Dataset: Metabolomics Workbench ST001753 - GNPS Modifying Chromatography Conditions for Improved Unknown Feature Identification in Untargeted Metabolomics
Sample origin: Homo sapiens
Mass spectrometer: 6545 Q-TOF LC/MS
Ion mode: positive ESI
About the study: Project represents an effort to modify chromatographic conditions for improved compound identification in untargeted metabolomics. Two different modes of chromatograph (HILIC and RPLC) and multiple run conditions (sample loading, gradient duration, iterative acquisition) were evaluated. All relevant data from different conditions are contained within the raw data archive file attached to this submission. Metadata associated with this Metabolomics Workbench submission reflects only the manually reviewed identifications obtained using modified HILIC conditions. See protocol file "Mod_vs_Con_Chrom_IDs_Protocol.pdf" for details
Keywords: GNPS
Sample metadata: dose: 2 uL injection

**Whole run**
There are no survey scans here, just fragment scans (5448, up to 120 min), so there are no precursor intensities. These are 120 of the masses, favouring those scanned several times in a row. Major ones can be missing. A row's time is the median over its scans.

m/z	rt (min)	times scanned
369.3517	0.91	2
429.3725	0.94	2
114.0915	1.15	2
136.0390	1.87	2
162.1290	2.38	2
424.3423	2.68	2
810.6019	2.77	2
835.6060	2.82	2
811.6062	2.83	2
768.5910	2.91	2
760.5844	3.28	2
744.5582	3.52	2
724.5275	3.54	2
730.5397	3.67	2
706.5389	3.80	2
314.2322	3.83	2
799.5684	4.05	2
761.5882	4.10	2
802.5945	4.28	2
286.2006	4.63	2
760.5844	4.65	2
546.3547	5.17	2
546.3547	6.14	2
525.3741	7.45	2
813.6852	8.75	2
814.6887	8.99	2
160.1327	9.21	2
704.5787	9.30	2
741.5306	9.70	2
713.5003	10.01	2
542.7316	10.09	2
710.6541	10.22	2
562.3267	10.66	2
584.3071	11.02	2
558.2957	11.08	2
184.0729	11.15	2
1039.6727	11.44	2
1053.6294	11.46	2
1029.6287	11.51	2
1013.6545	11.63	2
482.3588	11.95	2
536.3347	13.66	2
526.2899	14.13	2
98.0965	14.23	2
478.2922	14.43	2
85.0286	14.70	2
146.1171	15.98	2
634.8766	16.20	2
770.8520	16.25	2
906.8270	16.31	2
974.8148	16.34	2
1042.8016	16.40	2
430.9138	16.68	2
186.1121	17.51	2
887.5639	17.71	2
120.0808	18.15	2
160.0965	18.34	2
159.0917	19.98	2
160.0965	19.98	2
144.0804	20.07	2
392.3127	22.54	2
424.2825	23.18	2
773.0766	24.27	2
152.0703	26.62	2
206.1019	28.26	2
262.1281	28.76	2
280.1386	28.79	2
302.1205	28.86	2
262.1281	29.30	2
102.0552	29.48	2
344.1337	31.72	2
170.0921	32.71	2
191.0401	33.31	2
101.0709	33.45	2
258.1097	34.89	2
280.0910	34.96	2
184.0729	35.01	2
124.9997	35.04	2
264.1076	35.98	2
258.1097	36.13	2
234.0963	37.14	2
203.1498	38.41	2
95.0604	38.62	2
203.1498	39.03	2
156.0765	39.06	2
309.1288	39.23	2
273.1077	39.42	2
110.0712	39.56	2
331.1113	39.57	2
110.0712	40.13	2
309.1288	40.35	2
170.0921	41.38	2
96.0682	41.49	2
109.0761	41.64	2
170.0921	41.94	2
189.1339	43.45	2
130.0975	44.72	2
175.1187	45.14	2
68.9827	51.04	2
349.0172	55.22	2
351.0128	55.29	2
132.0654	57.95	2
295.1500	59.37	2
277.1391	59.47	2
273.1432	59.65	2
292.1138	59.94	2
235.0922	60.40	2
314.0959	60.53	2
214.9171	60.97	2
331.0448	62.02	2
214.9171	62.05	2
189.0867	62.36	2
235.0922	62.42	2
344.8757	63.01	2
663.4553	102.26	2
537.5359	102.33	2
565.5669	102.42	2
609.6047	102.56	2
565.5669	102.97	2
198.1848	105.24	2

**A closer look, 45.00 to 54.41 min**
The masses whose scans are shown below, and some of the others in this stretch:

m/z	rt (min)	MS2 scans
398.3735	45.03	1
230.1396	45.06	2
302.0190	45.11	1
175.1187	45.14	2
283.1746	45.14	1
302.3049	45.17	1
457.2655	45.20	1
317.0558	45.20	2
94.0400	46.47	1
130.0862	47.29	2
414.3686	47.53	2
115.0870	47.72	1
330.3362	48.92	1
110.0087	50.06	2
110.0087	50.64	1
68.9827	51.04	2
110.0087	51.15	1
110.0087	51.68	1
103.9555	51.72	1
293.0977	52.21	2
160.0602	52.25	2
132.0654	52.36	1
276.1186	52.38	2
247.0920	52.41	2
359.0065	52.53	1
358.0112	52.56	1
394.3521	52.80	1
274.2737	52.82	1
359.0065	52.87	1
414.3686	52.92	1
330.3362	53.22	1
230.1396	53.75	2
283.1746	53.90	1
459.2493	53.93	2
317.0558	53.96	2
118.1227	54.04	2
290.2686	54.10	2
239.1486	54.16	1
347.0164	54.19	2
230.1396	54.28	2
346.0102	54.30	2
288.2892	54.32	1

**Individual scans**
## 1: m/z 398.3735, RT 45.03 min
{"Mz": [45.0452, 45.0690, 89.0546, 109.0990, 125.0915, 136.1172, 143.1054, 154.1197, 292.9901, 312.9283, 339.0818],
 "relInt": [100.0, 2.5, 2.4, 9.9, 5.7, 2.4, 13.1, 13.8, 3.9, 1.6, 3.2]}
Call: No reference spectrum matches. Candidate ion formulas, none certain: C23H48N3O2+, score 0.30.

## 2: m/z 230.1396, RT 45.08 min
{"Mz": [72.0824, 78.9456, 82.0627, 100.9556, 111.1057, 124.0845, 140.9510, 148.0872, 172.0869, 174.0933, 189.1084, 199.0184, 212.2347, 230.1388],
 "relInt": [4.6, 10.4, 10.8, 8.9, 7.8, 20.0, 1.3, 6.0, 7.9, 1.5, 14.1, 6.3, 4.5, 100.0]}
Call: Ion formula C12H16N5+; adduct and structure open. This scan alone may not settle the call.

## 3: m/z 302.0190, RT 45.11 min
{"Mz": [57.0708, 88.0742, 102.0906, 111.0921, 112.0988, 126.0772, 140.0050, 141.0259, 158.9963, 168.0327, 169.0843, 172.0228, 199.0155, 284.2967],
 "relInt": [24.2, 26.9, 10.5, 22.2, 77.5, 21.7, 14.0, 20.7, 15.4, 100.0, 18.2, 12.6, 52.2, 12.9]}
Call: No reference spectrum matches. No formula scored well. Low-mass fragments fit 57.0708 C4H9+.

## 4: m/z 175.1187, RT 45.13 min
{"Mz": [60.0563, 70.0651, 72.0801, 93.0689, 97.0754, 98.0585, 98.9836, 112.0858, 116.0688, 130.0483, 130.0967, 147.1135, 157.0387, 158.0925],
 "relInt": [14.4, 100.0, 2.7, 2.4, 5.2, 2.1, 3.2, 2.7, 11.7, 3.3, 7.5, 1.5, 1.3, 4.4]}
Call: [M+H]+ of Arginine (C6H14N4O2); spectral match. N=C(N)NCCCC(N)C(=O)O

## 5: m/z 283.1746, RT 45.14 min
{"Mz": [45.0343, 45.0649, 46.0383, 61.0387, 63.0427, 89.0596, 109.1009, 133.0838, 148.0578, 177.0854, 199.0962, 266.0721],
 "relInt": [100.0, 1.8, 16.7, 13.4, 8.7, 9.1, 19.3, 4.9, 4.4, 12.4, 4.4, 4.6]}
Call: [M+H]+ of C12H26O7; best candidate, uncertain: Hexaethylene glycol, OCCOCCOCCOCCOCCOCCO. This spectrum alone may not be enough to confirm it. Estimated probability 0.66.
Ranked candidates for C12H26O7 [M+H]+: Hexaethylene glycol, OCCOCCOCCOCCOCCOCCO: 66% | something else: 34%

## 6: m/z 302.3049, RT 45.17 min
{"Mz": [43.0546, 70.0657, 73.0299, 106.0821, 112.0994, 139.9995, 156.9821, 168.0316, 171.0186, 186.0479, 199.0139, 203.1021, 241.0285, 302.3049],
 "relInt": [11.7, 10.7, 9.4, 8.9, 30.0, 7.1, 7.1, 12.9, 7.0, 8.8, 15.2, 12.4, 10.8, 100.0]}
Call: Best ion formula, uncertain: C18H40NO2+.

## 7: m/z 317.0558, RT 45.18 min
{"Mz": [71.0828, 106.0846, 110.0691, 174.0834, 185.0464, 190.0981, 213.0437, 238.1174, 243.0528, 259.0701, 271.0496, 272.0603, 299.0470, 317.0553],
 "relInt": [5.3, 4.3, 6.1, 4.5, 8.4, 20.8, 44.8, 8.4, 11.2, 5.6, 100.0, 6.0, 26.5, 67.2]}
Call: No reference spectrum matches. Candidate ion formulas, none certain: C12H15Cl2N4O2+, score 0.14. Losses from the precursor: CH2O2 to 271.0496.

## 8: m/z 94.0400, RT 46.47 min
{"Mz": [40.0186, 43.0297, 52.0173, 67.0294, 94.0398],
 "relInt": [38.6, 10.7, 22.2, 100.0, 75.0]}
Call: Assigned product ions: 67.0294 C3H3N2+, 40.0186 C2H2N+. Ion C4H4N3+, likely [M+H]+ of C4H3N3; structure open. Estimated probability 0.99.
Ranked candidates for C4H3N3 [M+H]+: 1H-imidazole-5-carbonitrile, N#Cc1cnc[nH]1: 8% | 2-(aminomethylidene)propanedinitrile, N#CC(C#N)=CN: 7% | something else: 85%

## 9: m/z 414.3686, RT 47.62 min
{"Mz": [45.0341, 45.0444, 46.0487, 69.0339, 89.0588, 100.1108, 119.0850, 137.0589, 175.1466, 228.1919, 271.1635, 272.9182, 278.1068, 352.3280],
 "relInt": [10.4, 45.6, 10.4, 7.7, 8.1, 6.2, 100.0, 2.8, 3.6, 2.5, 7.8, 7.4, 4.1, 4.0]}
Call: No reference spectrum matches. Candidate ion formulas, none certain: C23H48N3O3+, score 0.43. Low-mass fragments fit 119.0850 C9H11+, 89.0588 C4H9O2+, 69.0339 C4H5O+, 45.0341 C2H5O+.

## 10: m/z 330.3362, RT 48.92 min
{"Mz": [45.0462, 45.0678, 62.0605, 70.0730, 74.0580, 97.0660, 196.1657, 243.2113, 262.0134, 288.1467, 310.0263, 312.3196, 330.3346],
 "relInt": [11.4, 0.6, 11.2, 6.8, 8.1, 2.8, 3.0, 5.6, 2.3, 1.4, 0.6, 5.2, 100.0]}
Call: Best ion formula, uncertain: C20H44NO2+.

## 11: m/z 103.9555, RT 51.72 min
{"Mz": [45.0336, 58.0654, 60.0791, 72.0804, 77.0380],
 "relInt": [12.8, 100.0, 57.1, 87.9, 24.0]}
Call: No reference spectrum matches. No formula scored well.

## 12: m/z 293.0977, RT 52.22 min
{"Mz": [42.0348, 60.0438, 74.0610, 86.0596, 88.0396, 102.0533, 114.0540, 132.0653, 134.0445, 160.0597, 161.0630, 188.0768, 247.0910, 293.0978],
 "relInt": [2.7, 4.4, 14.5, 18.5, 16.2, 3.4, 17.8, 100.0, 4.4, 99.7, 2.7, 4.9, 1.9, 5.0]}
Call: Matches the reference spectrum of EDTA. Formula C10H16N2O8, ion [M+H]+, structure O=C(O)CN(CCN(CC(=O)O)CC(=O)O)CC(=O)O. Belongs to Carboxylic acids and derivatives.

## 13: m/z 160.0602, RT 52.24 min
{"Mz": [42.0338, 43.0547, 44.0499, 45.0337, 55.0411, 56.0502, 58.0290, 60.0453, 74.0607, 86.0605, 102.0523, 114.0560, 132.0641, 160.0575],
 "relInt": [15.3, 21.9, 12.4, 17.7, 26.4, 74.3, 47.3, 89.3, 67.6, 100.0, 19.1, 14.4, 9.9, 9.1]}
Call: Peaks explained: 86.0605 C4H8NO+, 56.0502 C3H6N+. Ion formula C6H10NO4+; adduct and structure open. Estimated probability 0.99. Likely class: Carboxylic acids and derivatives.

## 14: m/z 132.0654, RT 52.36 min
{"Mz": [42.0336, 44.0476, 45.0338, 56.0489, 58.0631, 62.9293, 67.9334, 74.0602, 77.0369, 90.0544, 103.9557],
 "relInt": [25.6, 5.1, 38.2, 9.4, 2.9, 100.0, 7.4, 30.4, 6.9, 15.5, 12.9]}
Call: Ion C5H10NO3+, likely [M+H]+ of C5H9NO3; structure open. Much of the strong signal is not assigned to this ion.

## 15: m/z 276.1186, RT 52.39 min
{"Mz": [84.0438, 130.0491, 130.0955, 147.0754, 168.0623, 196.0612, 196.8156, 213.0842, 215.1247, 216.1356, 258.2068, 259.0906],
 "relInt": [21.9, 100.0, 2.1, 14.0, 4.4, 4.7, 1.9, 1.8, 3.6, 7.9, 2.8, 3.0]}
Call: Assigned product ions: 147.0754 C5H11N2O3+, 130.0491 C5H8NO3+, 84.0438 C4H6NO+. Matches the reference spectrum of gamma-Glutamylglutamine. Formula C10H17N3O6, ion [M+H]+, structure NC(=O)CCC(NC(=O)CCC(N)C(=O)O)C(=O)O. The isomer Glu-Gln (N=C(O)CCC(N=C(O)C(N)CCC(=O)O)C(=O)O) fits about as well. Belongs to Organic acids and derivatives > Carboxylic acids and derivatives.

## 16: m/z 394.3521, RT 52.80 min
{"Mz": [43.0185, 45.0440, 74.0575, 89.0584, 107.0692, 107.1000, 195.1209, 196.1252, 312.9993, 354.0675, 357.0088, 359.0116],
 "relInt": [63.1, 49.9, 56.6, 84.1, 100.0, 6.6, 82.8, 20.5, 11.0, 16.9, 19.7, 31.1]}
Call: Best ion formula, uncertain: C21H48NO5+. This spectrum alone may not be enough to confirm it.

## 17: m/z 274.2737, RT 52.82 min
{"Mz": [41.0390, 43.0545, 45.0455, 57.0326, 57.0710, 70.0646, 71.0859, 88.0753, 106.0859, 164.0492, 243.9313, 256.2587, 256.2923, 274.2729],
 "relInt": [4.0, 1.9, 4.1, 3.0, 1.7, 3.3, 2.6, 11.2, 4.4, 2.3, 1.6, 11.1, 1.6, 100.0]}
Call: Ion formula C16H36NO2+; adduct and structure open. Estimated probability 1.00.

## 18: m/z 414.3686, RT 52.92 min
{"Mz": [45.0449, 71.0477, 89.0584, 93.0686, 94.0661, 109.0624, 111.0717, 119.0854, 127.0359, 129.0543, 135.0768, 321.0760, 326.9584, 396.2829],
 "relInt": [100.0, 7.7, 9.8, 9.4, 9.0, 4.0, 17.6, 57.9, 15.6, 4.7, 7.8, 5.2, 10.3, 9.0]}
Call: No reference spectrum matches. Candidate ion formulas, none certain: C23H48N3O3+, score 0.26. Low-mass fragments fit 119.0854 C9H11+.

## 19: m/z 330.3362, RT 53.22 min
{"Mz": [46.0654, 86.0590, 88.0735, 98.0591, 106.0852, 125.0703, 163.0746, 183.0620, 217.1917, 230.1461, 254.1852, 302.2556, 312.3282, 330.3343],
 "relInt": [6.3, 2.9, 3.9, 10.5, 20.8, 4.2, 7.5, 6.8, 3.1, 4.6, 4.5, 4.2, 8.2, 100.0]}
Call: Assigned product ions: 106.0852 C4H12NO2+, 86.0590 C4H8NO+, 46.0654 C2H8N+. Ion formula C20H44NO2+; adduct and structure open.

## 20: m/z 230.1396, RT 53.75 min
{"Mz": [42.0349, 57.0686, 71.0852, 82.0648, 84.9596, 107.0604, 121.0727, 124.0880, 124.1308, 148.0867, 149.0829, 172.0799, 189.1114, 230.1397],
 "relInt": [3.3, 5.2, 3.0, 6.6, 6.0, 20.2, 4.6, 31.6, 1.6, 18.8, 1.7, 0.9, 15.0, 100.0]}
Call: Ion formula C12H16N5+; adduct and structure open. This scan alone may not settle the call.

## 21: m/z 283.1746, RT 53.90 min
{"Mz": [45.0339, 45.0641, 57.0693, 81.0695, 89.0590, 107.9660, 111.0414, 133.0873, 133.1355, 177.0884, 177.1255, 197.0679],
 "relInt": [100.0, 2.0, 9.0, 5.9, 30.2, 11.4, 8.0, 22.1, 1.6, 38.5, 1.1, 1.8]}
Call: Ion C12H27O7+, likely [M+H]+ of C12H26O7; structure open. Estimated probability 0.84. Likely class: Organooxygen compounds. This scan alone may not settle the call.
Ranked candidates for C12H26O7 [M+H]+: Hexaethylene glycol, OCCOCCOCCOCCOCCOCCO: 31% | something else: 69%

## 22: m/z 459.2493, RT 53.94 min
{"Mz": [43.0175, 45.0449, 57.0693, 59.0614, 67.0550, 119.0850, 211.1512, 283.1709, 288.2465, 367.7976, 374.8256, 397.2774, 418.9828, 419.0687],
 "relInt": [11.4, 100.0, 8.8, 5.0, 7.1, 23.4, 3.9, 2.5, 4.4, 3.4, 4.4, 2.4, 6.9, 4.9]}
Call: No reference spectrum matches. No formula scored well. Low-mass fragments fit 119.0850 C9H11+, 67.0550 C5H7+, 57.0693 C4H9+, 43.0175 C2H3O+.

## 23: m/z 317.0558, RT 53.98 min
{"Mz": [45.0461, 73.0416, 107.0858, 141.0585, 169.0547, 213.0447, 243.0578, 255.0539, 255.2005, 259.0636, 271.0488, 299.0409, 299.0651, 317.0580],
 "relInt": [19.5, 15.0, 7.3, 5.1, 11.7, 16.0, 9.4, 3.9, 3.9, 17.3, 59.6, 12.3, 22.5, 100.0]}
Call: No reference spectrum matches. No formula scored well. Losses from the precursor: CH2O2 to 271.0488. Low-mass fragments fit 107.0858 C8H11+.

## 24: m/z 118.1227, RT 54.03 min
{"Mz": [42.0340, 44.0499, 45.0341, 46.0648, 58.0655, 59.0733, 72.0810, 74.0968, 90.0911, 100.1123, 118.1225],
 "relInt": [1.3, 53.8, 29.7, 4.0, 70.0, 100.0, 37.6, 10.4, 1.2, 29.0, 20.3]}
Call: Fragments: 58.0655 C3H8N+, 44.0499 C2H6N+. Likely N,N-Diethylethanolamine, CCN(CC)CCO (C6H15NO, [M+H]+). Estimated probability 0.80. Likely class: Organonitrogen compounds.
Ranked candidates for C6H15NO [M+H]+: N,N-Diethylethanolamine, CCN(CC)CCO: 80% | something else: 20%

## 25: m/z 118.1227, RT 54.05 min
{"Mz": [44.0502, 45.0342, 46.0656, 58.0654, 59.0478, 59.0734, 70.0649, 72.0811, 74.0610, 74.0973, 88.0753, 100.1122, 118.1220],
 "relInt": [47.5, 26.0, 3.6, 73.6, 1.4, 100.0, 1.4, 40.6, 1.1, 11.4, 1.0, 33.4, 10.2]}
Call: Likely N,N-Diethylethanolamine, CCN(CC)CCO (C6H15NO, [M+H]+). Estimated probability 0.80. Likely class: Organonitrogen compounds.
Ranked candidates for C6H15NO [M+H]+: N,N-Diethylethanolamine, CCN(CC)CCO: 80% | something else: 20%

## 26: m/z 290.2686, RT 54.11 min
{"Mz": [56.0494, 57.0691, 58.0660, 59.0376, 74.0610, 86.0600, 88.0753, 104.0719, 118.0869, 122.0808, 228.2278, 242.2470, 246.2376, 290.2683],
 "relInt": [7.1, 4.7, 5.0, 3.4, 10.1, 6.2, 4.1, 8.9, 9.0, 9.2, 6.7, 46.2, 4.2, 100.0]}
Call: Fragment formulas: 242.2470 C15H32NO+, 122.0808 C4H12NO3+, 118.0869 C5H12NO2+. [M+H]+ of C16H35NO3; a weak lead is N,N-bis(2-hydroxyethyl)dodecan-1-amine oxide, CCCCCCCCCCCC[N+]([O-])(CCO)CCO or something close to it. Estimated probability 0.50.
Ranked candidates for C16H35NO3 [M+H]+: N,N-bis(2-hydroxyethyl)dodecan-1-amine oxide, CCCCCCCCCCCC[N+]([O-])(CCO)CCO: 29% | something else: 71%

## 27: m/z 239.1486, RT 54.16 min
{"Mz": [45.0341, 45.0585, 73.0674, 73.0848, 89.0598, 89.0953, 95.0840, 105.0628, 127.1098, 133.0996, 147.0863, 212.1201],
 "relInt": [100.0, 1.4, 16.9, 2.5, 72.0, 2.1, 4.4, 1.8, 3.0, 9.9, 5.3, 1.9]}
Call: Ion C10H23O6+, likely [M+H]+ of C10H22O6; structure open. Estimated probability 0.92. Likely class: Organooxygen compounds.

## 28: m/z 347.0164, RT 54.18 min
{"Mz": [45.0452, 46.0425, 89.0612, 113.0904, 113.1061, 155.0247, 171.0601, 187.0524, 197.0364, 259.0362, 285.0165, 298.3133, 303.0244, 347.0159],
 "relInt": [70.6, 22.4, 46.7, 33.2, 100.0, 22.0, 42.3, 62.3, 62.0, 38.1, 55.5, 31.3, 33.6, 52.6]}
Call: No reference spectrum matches. No formula scored well. Low-mass fragments fit 113.1061 C6H13N2+.

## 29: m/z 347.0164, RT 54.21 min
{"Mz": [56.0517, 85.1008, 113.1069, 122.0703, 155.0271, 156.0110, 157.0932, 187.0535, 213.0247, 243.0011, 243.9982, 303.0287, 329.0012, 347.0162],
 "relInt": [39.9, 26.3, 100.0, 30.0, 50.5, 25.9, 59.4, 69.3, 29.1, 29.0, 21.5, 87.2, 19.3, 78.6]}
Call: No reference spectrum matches. No formula scored well. Low-mass fragments fit 122.0703 C6H8N3+, 113.1069 C6H13N2+, 85.1008 C6H13+.

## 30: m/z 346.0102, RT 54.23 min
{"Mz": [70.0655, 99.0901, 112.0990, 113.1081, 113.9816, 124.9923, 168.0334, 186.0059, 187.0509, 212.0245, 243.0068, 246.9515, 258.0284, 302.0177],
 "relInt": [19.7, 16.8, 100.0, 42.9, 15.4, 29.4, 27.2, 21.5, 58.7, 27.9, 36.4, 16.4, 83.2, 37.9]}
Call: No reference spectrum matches. No formula scored well. Low-mass fragments fit 113.1081 C6H13N2+, 70.0655 C4H8N+. Often a marker: 70.0655 (proline immonium); isomers are possible.

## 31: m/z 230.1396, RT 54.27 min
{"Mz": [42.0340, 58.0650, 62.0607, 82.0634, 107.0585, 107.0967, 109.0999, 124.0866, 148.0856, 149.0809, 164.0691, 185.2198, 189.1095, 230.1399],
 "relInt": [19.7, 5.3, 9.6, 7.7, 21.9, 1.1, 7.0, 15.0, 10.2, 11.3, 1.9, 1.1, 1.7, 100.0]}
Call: Ion formula C12H16N5+; adduct and structure open. Estimated probability 0.98. Likely class: Diazines. This scan alone may not settle the call.

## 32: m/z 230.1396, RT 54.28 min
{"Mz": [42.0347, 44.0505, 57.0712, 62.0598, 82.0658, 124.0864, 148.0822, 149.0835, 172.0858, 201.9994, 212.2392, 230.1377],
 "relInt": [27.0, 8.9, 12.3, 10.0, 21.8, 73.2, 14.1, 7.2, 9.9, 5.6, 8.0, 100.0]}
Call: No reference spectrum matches. Candidate ion formulas, none certain: C12H16N5+, score 0.13. Low-mass fragments fit 124.0864 C6H10N3+, 82.0658 C5H8N+, 62.0598 C2H8NO+, 42.0347 C2H4N+.

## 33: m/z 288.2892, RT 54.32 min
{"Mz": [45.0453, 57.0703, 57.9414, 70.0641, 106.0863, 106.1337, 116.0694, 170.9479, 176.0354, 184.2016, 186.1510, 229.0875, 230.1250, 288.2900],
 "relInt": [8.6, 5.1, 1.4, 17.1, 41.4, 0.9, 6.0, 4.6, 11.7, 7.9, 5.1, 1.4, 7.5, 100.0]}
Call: Fragments: 106.0863 C4H12NO2+, 70.0641 C4H8N+. Ion C17H38NO2+, likely [M+H]+ of C17H37NO2; structure open. Estimated probability 0.80.
Ranked candidates for C17H34O2 [M+NH4]+: Methyl hexadecanoate, CCCCCCCCCCCCCCCC(=O)OC: 18% | FA 17:0, CCCCCCCCCCCCCCCCC(=O)O: 14% | Isopropyl myristate, CCCCCCCCCCCCCC(=O)OC(C)C: 10% | Ethyl pentadecanoate, CCCCCCCCCCCCCCC(=O)OCC: 5% | something else: 53%

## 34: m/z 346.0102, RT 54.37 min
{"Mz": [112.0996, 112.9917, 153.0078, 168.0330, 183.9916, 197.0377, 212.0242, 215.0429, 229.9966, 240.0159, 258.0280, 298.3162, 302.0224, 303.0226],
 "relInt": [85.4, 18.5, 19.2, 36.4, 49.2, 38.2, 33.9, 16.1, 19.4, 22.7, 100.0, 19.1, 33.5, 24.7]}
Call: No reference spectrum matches. No formula scored well.

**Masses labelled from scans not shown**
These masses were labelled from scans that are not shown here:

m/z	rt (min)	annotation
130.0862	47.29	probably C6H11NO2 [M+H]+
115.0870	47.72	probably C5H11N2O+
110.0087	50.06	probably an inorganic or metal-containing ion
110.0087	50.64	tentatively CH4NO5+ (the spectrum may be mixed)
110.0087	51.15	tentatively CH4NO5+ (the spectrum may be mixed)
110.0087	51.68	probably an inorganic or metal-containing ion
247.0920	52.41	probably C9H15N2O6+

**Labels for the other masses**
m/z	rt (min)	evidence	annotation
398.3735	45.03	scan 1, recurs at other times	unknown (perhaps background, or a peak's tail)
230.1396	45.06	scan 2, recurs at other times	probably C12H16N5+ (perhaps background, or a peak's tail)
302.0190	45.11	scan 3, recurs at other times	unknown (perhaps background, or a peak's tail)
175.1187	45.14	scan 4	putatively Arginine, C6H14N4O2 [M+H]+
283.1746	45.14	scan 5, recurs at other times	tentatively Hexaethylene glycol, C12H26O7 [M+H]+, usually a lab contaminant (perhaps background, or a peak's tail)
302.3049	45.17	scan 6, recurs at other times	tentatively C18H40NO2+ (perhaps background, or a peak's tail)
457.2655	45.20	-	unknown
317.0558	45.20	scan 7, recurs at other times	unknown (perhaps background, or a peak's tail)
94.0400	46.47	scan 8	probably C4H3N3 [M+H]+
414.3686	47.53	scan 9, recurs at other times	unknown (perhaps background, or a peak's tail)
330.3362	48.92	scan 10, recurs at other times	tentatively C20H44NO2+ (perhaps background, or a peak's tail)
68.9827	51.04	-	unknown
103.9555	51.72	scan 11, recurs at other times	unknown (perhaps background, or a peak's tail)
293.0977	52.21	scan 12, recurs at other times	putatively EDTA, C10H16N2O8 [M+H]+, usually a lab contaminant (perhaps background, or a peak's tail)
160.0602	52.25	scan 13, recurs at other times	C6H10NO4+ (perhaps background, or a peak's tail)
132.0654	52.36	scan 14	probably C5H9NO3 [M+H]+ (the spectrum may be mixed)
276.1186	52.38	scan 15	putatively gamma-Glutamylglutamine or an isomer, C10H17N3O6 [M+H]+
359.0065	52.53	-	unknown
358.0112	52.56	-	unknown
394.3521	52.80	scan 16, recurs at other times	tentatively C21H48NO5+ (perhaps background, or a peak's tail)
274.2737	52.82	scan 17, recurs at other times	C16H36NO2+ (perhaps background, or a peak's tail)
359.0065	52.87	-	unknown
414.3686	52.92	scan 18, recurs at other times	unknown (perhaps background, or a peak's tail)
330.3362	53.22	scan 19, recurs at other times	probably C20H44NO2+ (perhaps background, or a peak's tail)
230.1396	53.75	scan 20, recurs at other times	probably C12H16N5+ (perhaps background, or a peak's tail)
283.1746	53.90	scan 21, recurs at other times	probably C12H26O7 [M+H]+ (perhaps background, or a peak's tail)
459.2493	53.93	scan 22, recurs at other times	unknown (perhaps background, or a peak's tail)
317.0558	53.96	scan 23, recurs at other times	unknown (perhaps background, or a peak's tail)
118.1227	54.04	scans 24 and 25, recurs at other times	likely N,N-Diethylethanolamine, C6H15NO [M+H]+, usually a lab contaminant (perhaps background, or a peak's tail)
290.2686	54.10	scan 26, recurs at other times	tentatively N,N-bis(2-hydroxyethyl)dodecan-1-amine oxide or an isomer, C16H35NO3 [M+H]+, usually a lab contaminant (perhaps background, or a peak's tail)
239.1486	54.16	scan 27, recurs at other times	probably C10H22O6 [M+H]+ (perhaps background, or a peak's tail)
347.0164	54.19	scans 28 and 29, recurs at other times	unknown (perhaps background, or a peak's tail)
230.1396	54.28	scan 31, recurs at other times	probably C12H16N5+ (perhaps background, or a peak's tail)
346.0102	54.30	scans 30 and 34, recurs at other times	unknown (perhaps background, or a peak's tail)
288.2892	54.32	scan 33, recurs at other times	probably C17H37NO2 [M+H]+ (perhaps background, or a peak's tail)